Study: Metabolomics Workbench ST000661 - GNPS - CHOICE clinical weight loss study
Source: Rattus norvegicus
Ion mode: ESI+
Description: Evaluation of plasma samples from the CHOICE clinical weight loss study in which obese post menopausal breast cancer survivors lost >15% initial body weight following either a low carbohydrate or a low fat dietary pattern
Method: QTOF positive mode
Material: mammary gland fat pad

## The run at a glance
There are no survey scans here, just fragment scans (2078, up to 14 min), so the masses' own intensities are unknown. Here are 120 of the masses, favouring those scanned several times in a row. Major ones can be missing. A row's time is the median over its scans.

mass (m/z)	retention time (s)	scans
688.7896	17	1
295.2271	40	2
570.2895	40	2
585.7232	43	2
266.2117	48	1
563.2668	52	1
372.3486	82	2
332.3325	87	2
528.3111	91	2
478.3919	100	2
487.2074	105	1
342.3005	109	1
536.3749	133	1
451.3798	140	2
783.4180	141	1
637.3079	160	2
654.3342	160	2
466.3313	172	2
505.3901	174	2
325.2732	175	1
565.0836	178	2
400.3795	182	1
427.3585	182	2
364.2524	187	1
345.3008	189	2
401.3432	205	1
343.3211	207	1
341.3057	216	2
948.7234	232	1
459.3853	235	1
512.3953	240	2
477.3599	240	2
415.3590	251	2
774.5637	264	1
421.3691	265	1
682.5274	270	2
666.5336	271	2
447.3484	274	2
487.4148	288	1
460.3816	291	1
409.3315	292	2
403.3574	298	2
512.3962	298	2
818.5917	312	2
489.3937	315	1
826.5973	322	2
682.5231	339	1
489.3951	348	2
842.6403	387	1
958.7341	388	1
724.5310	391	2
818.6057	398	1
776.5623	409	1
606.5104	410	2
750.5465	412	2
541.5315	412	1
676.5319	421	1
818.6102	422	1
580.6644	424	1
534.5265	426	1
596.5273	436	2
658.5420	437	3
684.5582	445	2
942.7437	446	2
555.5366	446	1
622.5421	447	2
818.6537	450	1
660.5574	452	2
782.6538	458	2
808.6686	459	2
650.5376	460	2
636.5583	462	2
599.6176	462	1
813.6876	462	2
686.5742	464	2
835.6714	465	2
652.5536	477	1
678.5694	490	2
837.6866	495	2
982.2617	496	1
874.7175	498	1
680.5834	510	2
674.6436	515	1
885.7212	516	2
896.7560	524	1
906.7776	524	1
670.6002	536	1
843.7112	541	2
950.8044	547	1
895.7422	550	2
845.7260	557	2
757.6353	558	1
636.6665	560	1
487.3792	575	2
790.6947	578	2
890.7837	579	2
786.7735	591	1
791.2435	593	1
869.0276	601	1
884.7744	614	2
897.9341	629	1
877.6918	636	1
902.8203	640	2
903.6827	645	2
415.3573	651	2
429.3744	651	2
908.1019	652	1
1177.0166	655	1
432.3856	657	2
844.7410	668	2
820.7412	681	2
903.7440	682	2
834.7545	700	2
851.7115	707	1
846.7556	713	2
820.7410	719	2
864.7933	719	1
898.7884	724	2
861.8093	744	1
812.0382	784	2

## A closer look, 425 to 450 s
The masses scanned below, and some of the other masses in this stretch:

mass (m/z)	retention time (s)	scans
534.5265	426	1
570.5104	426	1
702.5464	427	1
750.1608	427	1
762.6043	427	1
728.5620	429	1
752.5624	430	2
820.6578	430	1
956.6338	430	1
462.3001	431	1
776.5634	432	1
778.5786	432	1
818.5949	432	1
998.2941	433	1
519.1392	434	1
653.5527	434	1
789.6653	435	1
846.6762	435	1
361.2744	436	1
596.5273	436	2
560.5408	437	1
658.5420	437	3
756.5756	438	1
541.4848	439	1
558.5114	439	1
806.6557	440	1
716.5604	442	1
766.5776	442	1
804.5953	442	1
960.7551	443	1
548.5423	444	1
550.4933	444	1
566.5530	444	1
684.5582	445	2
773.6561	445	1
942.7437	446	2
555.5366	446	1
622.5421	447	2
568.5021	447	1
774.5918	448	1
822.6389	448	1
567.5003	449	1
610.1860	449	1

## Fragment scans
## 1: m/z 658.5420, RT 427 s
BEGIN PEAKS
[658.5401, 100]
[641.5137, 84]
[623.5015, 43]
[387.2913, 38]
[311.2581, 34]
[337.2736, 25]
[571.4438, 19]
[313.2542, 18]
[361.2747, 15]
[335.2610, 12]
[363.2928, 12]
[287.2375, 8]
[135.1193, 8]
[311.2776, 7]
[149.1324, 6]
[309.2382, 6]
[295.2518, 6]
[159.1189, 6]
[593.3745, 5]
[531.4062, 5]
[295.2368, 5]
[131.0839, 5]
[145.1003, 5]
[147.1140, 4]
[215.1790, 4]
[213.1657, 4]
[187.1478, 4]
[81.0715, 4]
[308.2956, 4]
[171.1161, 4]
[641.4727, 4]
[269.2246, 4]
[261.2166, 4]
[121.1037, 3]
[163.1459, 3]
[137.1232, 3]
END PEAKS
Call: [M+NH4]+ of DG 38:6, C41H68O5 (rule-based lipid annotation). Only the total of carbons and double bonds is known.
Peak formulas, by exact mass:
149.1324 C11H17+
187.1478 C14H19+
213.1657 C16H21+
215.1790 C16H23+
287.2375 C20H31O+
308.2956 C20H38NO+
311.2581 C19H35O3+
313.2542 C22H33O+
337.2736 C21H37O3+
361.2747 C23H37O3+
387.2913 C25H39O3+
531.4062 C33H55O5+
641.5137 C41H69O5+ loss of NH3
658.5401 precursor

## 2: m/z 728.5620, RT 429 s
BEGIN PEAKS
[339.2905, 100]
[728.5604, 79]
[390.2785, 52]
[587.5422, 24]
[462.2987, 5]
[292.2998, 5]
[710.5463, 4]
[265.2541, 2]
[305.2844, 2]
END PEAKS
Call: Tentatively the lipid PE O-36:3 (C41H78NO7P, [M+H]+).
Peak formulas, by exact mass:
292.2998 C20H38N+
339.2905 C21H39O3+
462.2987 C23H45NO6P+
587.5422 C39H71O3+
728.5604 precursor

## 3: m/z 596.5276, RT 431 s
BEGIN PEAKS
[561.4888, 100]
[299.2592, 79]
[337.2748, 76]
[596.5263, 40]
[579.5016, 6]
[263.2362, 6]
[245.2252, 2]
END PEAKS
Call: The fragments point to diacylglycerol: DG 15:0_18:2, C36H66O5, [M+NH4]+. Chain lengths come from the fragments; sn-positions and double-bond positions are open.
Peak formulas, by exact mass:
299.2592 C18H35O3+
337.2748 C21H37O3+
561.4888 C36H65O4+ loss of H2O + NH3
579.5016 C36H67O5+ loss of NH3
596.5263 precursor

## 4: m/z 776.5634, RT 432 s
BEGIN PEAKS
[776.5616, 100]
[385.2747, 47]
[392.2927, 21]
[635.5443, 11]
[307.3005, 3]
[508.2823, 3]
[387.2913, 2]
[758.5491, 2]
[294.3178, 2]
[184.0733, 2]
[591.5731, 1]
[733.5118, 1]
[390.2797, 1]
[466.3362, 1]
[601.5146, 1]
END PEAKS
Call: Tentatively the lipid PE O-40:7 (C45H78NO7P, [M+H]+).
Peak formulas, by exact mass:
184.0733 C5H15NO4P+
294.3178 C20H40N+
307.3005 C21H39O+
387.2913 C25H39O3+
392.2927 C20H43NO4P+
508.2823 C27H43NO6P+
635.5443 C43H71O3+
758.5491 C45H77NO6P+ loss of H2O
776.5616 precursor

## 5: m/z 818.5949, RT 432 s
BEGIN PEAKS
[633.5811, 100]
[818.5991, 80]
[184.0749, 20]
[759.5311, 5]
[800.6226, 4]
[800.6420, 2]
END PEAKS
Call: Fragments are those of a phosphatidylserine. Mass fits PS 38:1, C44H84NO10P, as [M+H]+. Sum composition; the individual chains are not resolved.
Peak formulas, by exact mass:
633.5811 C41H77O4+
818.5991 precursor

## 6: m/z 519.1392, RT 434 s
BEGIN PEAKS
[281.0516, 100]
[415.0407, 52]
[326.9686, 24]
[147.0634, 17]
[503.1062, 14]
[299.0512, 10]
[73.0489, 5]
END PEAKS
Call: Reads as siloxane background ion.

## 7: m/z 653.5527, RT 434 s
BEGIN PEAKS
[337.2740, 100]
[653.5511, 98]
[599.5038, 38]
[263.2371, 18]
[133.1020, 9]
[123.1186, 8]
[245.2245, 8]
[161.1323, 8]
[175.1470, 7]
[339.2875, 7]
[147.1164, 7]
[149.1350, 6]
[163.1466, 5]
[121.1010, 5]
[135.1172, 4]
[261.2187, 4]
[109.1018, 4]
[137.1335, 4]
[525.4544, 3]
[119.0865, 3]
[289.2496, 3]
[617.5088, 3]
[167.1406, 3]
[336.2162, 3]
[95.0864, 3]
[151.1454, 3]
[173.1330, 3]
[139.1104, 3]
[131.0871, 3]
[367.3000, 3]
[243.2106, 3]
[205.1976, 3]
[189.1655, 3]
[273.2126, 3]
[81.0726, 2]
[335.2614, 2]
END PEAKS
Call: Best ion formula, uncertain: C43H73O4+.
Peak formulas, by exact mass:
121.1010 C9H13+
133.1020 C10H13+
147.1164 C11H15+
161.1323 C12H17+
263.2371 C18H31O+
337.2740 C21H37O3+
599.5038 C39H67O4+ loss of C4H6
653.5511 precursor

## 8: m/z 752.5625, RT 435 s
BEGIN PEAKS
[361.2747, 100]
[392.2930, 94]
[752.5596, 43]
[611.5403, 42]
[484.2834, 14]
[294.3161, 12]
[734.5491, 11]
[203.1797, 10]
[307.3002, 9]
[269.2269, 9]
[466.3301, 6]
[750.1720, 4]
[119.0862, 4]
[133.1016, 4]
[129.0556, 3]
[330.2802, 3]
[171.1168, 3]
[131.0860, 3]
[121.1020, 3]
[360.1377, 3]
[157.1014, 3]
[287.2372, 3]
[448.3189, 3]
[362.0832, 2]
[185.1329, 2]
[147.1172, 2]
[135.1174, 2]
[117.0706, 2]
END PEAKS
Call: [M+H]+ of PE O-38:5, C43H78NO7P.
Peak formulas, by exact mass:
203.1797 C15H23+
269.2269 C20H29+
294.3161 C20H40N+
307.3002 C21H39O+
361.2747 C23H37O3+
392.2930 C20H43NO4P+
466.3301 C23H49NO6P+
484.2834 C25H43NO6P+
611.5403 C41H71O3+
734.5491 C43H77NO6P+ loss of H2O
752.5596 precursor

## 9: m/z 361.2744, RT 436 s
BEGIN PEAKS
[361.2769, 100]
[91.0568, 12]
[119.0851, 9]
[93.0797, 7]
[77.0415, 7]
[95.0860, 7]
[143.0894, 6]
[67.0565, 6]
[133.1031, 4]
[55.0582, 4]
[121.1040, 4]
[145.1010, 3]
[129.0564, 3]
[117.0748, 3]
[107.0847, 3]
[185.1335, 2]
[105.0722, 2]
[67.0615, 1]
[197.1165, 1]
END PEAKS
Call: Ion C23H37O3+, likely [M+H]+ of C23H36O3; structure open.

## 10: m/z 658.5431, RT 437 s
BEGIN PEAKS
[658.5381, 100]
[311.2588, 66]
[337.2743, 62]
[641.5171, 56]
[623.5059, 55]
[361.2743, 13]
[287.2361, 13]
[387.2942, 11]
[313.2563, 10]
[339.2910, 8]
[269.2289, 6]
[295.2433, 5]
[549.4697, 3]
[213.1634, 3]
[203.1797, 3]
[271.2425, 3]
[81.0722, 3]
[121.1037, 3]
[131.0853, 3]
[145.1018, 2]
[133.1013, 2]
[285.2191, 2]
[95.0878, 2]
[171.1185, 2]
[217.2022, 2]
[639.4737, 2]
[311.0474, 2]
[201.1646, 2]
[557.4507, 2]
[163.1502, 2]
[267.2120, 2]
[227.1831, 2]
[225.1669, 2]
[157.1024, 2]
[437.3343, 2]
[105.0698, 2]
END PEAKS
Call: [M+NH4]+ of DG 38:6, C41H68O5 (rule-based lipid annotation).
Peak formulas, by exact mass:
203.1797 C15H23+
213.1634 C16H21+
271.2425 C20H31+
295.2433 C22H31+
311.2588 C19H35O3+
337.2743 C21H37O3+
339.2910 C21H39O3+
361.2743 C23H37O3+
549.4697 C38H61O2+
623.5059 C41H67O4+ loss of H2O + NH3
641.5171 C41H69O5+ loss of NH3
658.5381 precursor

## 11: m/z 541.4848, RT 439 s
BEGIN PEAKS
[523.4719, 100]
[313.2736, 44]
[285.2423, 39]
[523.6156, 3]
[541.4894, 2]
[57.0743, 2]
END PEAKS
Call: Ion C33H65O5+, likely [M+H]+ of C33H64O5; structure open. Likely class: Glycerolipids.
Peak formulas, by exact mass:
285.2423 C17H33O3+
313.2736 C19H37O3+
523.4719 C33H63O4+ loss of H2O
541.4894 precursor

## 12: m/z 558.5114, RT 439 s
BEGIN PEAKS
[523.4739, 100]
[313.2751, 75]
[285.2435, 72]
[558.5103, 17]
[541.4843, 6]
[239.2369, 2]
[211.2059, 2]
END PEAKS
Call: Elutes with scan 11, and together they fit one molecule, C33H64O5, as [M+H]+ there and [M+NH4]+ here. Lipid: DG 14:0_16:0 (C33H64O5, [M+NH4]+).
Peak formulas, by exact mass:
285.2435 C17H33O3+
313.2751 C19H37O3+
523.4739 C33H63O4+ loss of H2O + NH3
541.4843 C33H65O5+ loss of NH3
558.5103 precursor

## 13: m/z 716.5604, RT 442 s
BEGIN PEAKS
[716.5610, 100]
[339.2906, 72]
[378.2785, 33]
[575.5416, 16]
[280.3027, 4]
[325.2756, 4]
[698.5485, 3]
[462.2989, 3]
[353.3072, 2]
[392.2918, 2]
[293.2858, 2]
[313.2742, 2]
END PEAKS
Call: Ion C40H79NO7P+, likely [M+H]+ of C40H78NO7P; structure open. Likely class: Glycerophospholipids.
Peak formulas, by exact mass:
325.2756 C20H37O3+
339.2906 C21H39O3+
462.2989 C23H45NO6P+
575.5416 C38H71O3+
698.5485 C40H77NO6P+ loss of H2O
716.5610 precursor

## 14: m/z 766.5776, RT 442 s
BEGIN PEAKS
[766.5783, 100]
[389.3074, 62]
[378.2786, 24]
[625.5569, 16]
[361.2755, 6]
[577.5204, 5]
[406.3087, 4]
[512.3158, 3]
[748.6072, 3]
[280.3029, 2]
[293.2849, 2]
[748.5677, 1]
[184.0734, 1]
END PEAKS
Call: The ion is C44H81NO7P+. Likely class: Glycerophospholipids.
Peak formulas, by exact mass:
361.2755 C23H37O3+
389.3074 C25H41O3+
406.3087 C21H45NO4P+
512.3158 C27H47NO6P+
577.5204 C37H69O4+
625.5569 C42H73O3+
766.5783 precursor

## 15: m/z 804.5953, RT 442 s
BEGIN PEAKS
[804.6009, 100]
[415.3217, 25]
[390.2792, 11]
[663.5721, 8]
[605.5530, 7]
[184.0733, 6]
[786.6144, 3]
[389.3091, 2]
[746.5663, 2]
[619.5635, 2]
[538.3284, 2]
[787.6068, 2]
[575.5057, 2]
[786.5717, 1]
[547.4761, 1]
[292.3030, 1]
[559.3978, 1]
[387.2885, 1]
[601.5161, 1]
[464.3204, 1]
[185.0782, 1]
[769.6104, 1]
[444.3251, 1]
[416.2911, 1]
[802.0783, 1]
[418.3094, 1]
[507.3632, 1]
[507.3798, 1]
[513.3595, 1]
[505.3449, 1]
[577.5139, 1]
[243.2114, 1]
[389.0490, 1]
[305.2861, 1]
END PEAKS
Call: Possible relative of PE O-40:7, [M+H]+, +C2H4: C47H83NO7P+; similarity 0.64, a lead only.

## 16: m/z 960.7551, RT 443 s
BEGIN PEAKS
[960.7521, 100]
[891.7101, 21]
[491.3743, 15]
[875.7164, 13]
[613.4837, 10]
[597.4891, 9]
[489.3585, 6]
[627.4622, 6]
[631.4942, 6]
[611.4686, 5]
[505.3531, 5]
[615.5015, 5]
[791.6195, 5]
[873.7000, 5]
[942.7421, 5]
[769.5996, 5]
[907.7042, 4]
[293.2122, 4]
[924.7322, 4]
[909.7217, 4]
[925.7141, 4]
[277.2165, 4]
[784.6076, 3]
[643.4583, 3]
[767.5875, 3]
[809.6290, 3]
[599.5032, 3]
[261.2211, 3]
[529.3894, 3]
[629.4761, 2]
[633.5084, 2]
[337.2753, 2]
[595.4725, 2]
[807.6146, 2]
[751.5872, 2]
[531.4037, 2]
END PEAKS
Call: Neutral losses: H2O to 942.7421, H2O + NH3 to 925.7141, 2 H2O to 924.7322.

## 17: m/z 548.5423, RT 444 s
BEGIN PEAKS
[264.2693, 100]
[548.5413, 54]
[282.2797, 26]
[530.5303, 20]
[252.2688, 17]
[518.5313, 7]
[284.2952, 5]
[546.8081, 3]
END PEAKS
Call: The ion is C36H70NO2+. Likely class: Sphingolipids.
Peak formulas, by exact mass:
252.2688 C17H34N+
264.2693 C18H34N+
282.2797 C18H36NO+
284.2952 C18H38NO+
518.5313 C35H68NO+ loss of CH2O
530.5303 C36H68NO+ loss of H2O
548.5413 precursor

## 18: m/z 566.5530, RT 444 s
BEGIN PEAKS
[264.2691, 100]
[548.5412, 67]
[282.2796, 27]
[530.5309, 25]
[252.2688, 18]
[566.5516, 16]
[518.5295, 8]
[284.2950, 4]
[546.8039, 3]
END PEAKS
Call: Level 3: Cer 18:1;O2/18:0 | C36H71NO3 | [M+H]+.
Peak formulas, by exact mass:
252.2688 C17H34N+
264.2691 C18H34N+
282.2796 C18H36NO+
284.2950 C18H38NO+
518.5295 C35H68NO+ loss of CH4O2
530.5309 C36H68NO+ loss of 2 H2O
548.5412 C36H70NO2+ loss of H2O
566.5516 precursor

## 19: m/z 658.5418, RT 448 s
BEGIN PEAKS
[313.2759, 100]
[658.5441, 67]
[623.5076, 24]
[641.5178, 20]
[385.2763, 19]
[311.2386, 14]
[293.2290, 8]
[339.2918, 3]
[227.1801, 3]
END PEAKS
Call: DG 16:0_22:6, C41H68O5, [M+NH4]+; diacylglycerol by its class-specific fragments.
Peak formulas, by exact mass:
293.2290 C22H29+
311.2386 C22H31O+
313.2759 C19H37O3+
385.2763 C25H37O3+
623.5076 C41H67O4+ loss of H2O + NH3
641.5178 C41H69O5+ loss of NH3
658.5441 precursor

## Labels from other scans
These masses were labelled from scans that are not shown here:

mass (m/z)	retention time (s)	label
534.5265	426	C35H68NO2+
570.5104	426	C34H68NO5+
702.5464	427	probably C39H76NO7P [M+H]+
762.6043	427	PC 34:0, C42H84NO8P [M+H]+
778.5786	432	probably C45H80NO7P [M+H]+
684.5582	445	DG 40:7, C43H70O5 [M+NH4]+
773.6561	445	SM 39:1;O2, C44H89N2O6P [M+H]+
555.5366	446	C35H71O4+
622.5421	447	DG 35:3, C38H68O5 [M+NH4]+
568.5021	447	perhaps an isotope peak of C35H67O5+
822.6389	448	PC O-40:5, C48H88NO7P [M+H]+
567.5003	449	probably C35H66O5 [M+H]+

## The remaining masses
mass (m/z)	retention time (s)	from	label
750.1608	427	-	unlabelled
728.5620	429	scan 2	tentatively PE O-36:3, C41H78NO7P [M+H]+
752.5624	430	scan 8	PE O-38:5, C43H78NO7P [M+H]+
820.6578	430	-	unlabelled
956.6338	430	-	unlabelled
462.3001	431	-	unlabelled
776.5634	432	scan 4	tentatively PE O-40:7, C45H78NO7P [M+H]+
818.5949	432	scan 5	PS 38:1, C44H84NO10P [M+H]+
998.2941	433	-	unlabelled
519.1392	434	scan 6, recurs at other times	probably a siloxane background ion (perhaps background, or a peak's tail)
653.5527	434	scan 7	tentatively C43H73O4+
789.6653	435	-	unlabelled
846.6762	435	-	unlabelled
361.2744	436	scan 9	probably C23H36O3 [M+H]+
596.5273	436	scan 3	DG 15:0_18:2, C36H66O5 [M+NH4]+
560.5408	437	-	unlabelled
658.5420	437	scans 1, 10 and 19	DG 38:6, C41H68O5 [M+NH4]+
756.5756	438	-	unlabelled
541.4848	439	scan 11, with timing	probably [M+H]+ of the molecule that gives 558.5114 (DG 14:0_16:0)
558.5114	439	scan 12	DG 14:0_16:0, C33H64O5 [M+NH4]+
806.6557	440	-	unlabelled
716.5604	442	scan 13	probably C40H78NO7P [M+H]+
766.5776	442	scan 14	C44H81NO7P+
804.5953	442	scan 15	unlabelled
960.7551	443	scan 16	unlabelled
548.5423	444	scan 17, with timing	probably [M+H-H2O]+ of the molecule that gives 566.5530 (Cer 18:1;O2/18:0)
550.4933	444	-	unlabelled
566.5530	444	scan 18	Cer 18:1;O2/18:0, C36H71NO3 [M+H]+
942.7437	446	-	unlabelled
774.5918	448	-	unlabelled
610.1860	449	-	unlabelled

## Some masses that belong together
- At 439 s, 2 masses probably come from one molecule, DG 14:0_16:0 (C33H64O5): 558.5114 [M+NH4]+ and 541.4848 [M+H]+.
- At 444 s, 2 masses probably come from one molecule, Cer 18:1;O2/18:0 (C36H71NO3): 566.5530 [M+H]+ and 548.5423 [M+H-H2O]+.